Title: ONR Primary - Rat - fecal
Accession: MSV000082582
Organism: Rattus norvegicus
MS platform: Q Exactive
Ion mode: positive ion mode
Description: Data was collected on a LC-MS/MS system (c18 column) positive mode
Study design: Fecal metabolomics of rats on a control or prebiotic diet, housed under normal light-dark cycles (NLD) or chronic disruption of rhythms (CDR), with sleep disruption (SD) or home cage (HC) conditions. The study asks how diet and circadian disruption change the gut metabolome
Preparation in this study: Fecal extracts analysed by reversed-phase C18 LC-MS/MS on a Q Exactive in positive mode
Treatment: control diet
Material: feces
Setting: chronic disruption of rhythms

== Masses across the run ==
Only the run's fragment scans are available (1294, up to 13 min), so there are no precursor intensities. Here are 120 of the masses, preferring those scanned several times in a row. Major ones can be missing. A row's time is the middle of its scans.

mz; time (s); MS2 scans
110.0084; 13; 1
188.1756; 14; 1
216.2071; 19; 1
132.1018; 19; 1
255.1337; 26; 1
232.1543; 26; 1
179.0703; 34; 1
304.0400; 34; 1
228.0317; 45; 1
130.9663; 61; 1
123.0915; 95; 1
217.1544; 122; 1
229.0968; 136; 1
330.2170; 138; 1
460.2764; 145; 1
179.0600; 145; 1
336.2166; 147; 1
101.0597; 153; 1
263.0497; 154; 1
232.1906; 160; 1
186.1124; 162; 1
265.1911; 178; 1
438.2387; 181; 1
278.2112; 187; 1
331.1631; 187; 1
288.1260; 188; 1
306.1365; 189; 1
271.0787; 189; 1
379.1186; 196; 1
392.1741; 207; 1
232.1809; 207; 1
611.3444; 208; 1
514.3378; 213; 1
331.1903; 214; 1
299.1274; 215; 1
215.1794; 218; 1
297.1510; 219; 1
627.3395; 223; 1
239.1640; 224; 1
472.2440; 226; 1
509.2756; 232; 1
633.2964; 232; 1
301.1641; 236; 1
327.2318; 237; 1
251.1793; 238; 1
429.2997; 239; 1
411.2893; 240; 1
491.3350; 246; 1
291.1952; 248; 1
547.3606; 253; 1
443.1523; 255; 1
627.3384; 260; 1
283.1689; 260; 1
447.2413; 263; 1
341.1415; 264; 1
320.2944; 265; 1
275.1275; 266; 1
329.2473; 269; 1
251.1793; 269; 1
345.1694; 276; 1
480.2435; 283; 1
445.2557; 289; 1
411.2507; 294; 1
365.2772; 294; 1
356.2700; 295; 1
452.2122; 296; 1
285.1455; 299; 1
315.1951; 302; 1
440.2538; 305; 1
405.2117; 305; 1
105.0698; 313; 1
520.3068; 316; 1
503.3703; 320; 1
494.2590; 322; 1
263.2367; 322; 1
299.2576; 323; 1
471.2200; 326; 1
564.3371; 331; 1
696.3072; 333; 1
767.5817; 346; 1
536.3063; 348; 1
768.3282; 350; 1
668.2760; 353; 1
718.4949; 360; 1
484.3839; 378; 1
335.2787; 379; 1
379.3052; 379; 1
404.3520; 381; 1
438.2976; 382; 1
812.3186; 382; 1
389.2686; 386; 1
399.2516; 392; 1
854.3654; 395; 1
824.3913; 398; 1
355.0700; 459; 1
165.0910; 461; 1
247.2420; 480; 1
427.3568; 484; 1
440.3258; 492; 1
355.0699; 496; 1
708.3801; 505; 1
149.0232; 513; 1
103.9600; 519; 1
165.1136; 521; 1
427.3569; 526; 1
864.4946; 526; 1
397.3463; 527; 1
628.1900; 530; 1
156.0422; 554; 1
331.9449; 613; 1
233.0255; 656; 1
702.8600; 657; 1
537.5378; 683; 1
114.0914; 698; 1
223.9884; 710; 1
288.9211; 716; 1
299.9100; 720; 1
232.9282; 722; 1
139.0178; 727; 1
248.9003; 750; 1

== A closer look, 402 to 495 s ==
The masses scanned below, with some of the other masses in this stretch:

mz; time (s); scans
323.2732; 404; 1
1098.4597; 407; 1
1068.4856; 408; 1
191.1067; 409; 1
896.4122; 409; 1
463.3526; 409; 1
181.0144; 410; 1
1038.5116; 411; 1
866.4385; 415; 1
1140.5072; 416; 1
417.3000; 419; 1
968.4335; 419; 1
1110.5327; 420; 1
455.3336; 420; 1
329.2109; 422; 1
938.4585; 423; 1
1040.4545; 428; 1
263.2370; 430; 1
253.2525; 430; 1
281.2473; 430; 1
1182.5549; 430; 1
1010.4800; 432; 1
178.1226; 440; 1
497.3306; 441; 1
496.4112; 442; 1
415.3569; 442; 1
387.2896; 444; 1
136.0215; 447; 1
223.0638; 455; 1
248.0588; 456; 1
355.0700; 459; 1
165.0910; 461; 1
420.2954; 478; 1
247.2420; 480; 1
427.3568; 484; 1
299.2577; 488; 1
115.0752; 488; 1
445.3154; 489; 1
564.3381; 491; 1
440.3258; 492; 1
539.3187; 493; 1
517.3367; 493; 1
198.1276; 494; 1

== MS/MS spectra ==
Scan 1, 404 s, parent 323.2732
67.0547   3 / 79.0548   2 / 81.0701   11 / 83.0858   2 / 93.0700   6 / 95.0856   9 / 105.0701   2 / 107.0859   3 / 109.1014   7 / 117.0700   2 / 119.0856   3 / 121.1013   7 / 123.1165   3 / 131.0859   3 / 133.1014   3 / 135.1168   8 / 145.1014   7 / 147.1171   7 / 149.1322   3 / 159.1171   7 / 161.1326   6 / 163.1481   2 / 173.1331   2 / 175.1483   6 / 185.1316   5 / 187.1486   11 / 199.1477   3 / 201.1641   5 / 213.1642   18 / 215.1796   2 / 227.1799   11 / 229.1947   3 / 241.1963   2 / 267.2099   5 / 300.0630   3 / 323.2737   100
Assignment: The ion is C24H35+.
Fragment ions: 323.2737 C24H35+ (precursor); 267.2099 C20H27+ loss of C4H8; 241.1963 C18H25+ loss of C6H10; 229.1947 C17H25+ loss of C7H10; 227.1799 C17H23+ loss of C7H12; 215.1796 C16H23+; 213.1642 C16H21+; 201.1641 C15H21+; 199.1477 C15H19+; 187.1486 C14H19+; 175.1483 C13H19+; 173.1331 C13H17+; 163.1481 C12H19+; 161.1326 C12H17+; 159.1171 C12H15+; 149.1322 C11H17+; 147.1171 C11H15+; 145.1014 C11H13+; 135.1168 C10H15+; 133.1014 C10H13+; 131.0859 C10H11+; 123.1165 C9H15+; 121.1013 C9H13+; 119.0856 C9H11+; 117.0700 C9H9+; 109.1014 C8H13+; 107.0859 C8H11+; 105.0701 C8H9+; 95.0856 C7H11+; 93.0700 C7H9+; 83.0858 C6H11+; 81.0701 C6H9+; 79.0548 C6H7+; 67.0547 C5H7+

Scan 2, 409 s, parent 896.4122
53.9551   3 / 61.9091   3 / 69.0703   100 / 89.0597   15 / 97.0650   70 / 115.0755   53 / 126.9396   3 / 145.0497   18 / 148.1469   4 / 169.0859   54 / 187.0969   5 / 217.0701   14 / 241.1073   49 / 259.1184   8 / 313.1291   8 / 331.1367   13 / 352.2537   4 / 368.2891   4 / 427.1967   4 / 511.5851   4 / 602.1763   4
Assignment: Low-mass fragments fit 145.0497 C6H9O4+, 115.0755 C6H11O2+, 97.0650 C6H9O+, 89.0597 C4H9O2+, 69.0703 C5H9+.

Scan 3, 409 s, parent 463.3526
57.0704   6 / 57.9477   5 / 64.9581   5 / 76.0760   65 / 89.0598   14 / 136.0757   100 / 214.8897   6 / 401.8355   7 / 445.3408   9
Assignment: Likely the lipid FA 18:1 amide of tyrosine (C27H43NO4, [M+NH4]+).
Fragment ions: 445.3408 C27H45N2O3+ loss of H2O; 136.0757 C8H10NO+; 76.0760 C3H10NO+; 57.0704 C4H9+

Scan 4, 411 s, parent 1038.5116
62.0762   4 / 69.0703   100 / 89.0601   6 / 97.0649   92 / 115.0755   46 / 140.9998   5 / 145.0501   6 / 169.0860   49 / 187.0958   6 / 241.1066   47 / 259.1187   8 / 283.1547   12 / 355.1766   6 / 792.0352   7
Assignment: Ion formula probably C48H80NO23+.
Fragment ions: 355.1766 C18H27O7+; 283.1547 C15H23O5+; 259.1187 C12H19O6+; 241.1066 C12H17O5+; 187.0958 C9H15O4+; 169.0860 C9H13O3+; 145.0501 C6H9O4+; 115.0755 C6H11O2+; 97.0649 C6H9O+; 89.0601 C4H9O2+; 69.0703 C5H9+

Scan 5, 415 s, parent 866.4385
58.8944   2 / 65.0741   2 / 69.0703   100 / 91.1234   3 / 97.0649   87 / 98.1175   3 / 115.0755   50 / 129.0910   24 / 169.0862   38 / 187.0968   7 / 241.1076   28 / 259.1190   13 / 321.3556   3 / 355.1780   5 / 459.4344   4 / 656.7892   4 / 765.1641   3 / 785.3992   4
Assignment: Low-mass fragments fit 129.0910 C7H13O2+, 115.0755 C6H11O2+, 97.0649 C6H9O+, 69.0703 C5H9+.

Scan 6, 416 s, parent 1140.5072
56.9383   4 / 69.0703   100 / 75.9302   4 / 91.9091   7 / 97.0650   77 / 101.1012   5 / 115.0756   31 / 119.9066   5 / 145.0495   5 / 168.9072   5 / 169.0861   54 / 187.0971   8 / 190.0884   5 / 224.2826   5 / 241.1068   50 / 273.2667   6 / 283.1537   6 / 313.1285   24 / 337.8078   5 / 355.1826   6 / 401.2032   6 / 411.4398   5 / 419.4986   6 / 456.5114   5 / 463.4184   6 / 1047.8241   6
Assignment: Low-mass fragments fit 115.0756 C6H11O2+, 97.0650 C6H9O+, 69.0703 C5H9+.

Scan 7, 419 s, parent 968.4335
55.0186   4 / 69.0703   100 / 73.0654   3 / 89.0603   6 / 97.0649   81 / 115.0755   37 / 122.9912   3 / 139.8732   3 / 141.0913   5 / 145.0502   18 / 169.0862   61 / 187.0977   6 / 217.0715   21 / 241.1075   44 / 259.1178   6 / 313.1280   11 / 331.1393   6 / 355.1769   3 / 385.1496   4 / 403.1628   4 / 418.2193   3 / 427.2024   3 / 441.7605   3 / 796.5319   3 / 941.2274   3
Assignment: Low-mass fragments fit 115.0755 C6H11O2+, 97.0649 C6H9O+, 89.0603 C4H9O2+, 69.0703 C5H9+.

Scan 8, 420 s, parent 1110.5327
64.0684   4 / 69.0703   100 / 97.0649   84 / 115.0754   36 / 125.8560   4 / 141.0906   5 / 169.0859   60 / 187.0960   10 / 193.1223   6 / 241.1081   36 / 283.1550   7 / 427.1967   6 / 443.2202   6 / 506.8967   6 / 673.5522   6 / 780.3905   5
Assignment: Low-mass fragments fit 115.0754 C6H11O2+, 97.0649 C6H9O+, 69.0703 C5H9+.

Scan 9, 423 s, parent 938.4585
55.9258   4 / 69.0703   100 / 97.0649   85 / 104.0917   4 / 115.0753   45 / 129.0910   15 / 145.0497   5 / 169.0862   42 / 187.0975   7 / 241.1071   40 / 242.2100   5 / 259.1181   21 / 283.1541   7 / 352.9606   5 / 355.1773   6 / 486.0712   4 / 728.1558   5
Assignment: Low-mass fragments fit 129.0910 C7H13O2+, 115.0753 C6H11O2+, 97.0649 C6H9O+, 69.0703 C5H9+.

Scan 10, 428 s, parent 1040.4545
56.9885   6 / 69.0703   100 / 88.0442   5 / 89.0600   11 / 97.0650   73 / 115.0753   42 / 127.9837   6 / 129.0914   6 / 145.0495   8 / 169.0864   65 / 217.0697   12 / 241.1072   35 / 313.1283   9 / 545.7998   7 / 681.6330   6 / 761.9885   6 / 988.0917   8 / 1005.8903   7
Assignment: Low-mass fragments fit 129.0914 C7H13O2+, 115.0753 C6H11O2+, 97.0650 C6H9O+, 89.0600 C4H9O2+, 69.0703 C5H9+.

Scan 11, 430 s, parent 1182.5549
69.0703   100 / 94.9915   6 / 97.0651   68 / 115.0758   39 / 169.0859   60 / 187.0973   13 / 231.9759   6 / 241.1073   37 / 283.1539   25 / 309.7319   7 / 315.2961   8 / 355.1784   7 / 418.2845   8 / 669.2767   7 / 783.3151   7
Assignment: Low-mass fragments fit 115.0758 C6H11O2+, 97.0651 C6H9O+, 69.0703 C5H9+.

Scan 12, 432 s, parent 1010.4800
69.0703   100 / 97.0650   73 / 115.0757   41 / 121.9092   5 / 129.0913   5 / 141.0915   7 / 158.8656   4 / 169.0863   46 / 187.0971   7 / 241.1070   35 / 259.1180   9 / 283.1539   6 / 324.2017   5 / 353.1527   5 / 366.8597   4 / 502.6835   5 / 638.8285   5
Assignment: Low-mass fragments fit 141.0915 C8H13O2+, 115.0757 C6H11O2+, 97.0650 C6H9O+, 69.0703 C5H9+.

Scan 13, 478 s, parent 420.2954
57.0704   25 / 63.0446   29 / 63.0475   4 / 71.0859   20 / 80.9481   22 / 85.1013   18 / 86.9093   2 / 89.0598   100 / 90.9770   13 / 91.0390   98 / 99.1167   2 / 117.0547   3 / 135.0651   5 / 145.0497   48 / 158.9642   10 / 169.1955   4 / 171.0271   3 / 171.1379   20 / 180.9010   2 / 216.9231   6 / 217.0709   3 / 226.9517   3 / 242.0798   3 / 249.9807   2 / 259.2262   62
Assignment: C21H42NO7+; most likely C21H38O7 as [M+NH4]+. No structure assigned. Likely class: Carboxylic acids and derivatives.
Fragment ions: 259.2262 C15H31O3+; 171.1379 C10H19O2+; 145.0497 C6H9O4+; 135.0651 C5H11O4+; 91.0390 C3H7O3+; 89.0598 C4H9O2+; 85.1013 C6H13+; 71.0859 C5H11+; 63.0446 C2H7O2+; 57.0704 C4H9+
Possible structures for C21H38O7 [M+NH4]+ (probability): CCCCCCCCCCCCOC(=O)C(C)OC(=O)C(C)OC(=O)C(C)O (in silico) (14%); none of these (86%)

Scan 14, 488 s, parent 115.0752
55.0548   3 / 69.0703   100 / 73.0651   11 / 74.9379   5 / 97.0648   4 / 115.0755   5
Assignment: The ion is C6H11O2+. Likely class: Lactones.
Fragment ions: 115.0755 C6H11O2+ (precursor); 73.0651 C4H9O+ loss of C2H2O; 69.0703 C5H9+ loss of CH2O2

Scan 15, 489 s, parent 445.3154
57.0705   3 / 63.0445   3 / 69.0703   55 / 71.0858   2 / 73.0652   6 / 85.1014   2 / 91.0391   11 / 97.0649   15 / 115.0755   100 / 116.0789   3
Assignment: Ion formula probably C24H45O7+.
Fragment ions: 115.0755 C6H11O2+; 97.0649 C6H9O+; 91.0391 C3H7O3+; 73.0652 C4H9O+; 69.0703 C5H9+

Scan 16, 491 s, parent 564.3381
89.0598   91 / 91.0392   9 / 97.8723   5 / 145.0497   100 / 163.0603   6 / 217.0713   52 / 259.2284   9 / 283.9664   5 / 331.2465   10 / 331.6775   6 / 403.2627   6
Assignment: C27H50NO11+; most likely C27H46O11 as [M+NH4]+. No structure assigned. Likely class: Carboxylic acids and derivatives.
Fragment ions: 217.0713 C9H13O6+; 163.0603 C6H11O5+; 145.0497 C6H9O4+; 91.0392 C3H7O3+; 89.0598 C4H9O2+
Possible structures for C27H46O11 [M+NH4]+ (probability): CCCCCCCCCCCCOC(=O)C(C)OC(=O)C(C)OC(=O)C(C)OC(=O)C(C)OC(=O)C(C)O (in silico) (15%); none of these (85%)

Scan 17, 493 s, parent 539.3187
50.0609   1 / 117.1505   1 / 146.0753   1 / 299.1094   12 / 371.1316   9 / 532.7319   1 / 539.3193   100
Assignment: Ranked ion formulas (unconfirmed): C27H48NaO9+, score 0.17.

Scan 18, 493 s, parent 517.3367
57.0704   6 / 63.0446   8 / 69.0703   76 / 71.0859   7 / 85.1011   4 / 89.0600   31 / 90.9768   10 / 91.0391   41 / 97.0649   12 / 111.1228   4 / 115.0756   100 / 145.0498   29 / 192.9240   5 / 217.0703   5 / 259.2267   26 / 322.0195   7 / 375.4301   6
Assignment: Ranked ion formulas (unconfirmed): C27H49O9+, score 0.80. If right, neutral C27H48O9, [M+H]+. If C27H49O9+: peaks explained: 259.2267 C15H31O3+, 217.0703 C9H13O6+, 145.0498 C6H9O4+, 115.0756 C6H11O2+, 97.0649 C6H9O+, 91.0391 C3H7O3+, 89.0600 C4H9O2+, 85.1011 C6H13+, 71.0859 C5H11+, 69.0703 C5H9+, 63.0446 C2H7O2+, 57.0704 C4H9+.

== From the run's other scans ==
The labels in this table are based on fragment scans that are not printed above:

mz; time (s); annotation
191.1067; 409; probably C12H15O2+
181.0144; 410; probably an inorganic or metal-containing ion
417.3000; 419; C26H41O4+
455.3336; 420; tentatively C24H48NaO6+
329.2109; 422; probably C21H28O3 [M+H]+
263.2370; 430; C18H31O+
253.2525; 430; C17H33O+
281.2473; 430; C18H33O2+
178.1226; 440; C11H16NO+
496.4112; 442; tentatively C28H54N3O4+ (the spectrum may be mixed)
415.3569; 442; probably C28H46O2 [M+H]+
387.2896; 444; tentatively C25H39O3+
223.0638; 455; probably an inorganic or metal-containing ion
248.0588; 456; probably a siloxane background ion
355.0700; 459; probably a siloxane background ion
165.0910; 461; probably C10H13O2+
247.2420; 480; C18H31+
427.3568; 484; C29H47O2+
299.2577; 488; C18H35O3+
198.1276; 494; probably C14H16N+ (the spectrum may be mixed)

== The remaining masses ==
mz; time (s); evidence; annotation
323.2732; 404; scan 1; C24H35+
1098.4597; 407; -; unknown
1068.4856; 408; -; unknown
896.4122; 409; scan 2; unknown
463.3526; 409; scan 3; likely FA 18:1 amide of tyrosine, C27H43NO4 [M+NH4]+
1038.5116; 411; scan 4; tentatively C48H80NO23+
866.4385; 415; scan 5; unknown
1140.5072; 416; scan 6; unknown
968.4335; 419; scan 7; unknown
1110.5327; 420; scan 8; unknown
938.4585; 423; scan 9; unknown
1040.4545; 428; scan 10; unknown
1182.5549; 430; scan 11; unknown
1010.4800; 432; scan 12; unknown
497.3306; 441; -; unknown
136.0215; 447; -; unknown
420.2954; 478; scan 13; probably C21H38O7 [M+NH4]+
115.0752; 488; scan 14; C6H11O2+
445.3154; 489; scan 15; tentatively C24H45O7+
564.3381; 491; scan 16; probably C27H46O11 [M+NH4]+
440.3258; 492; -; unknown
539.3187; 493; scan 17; unknown
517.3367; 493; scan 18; unknown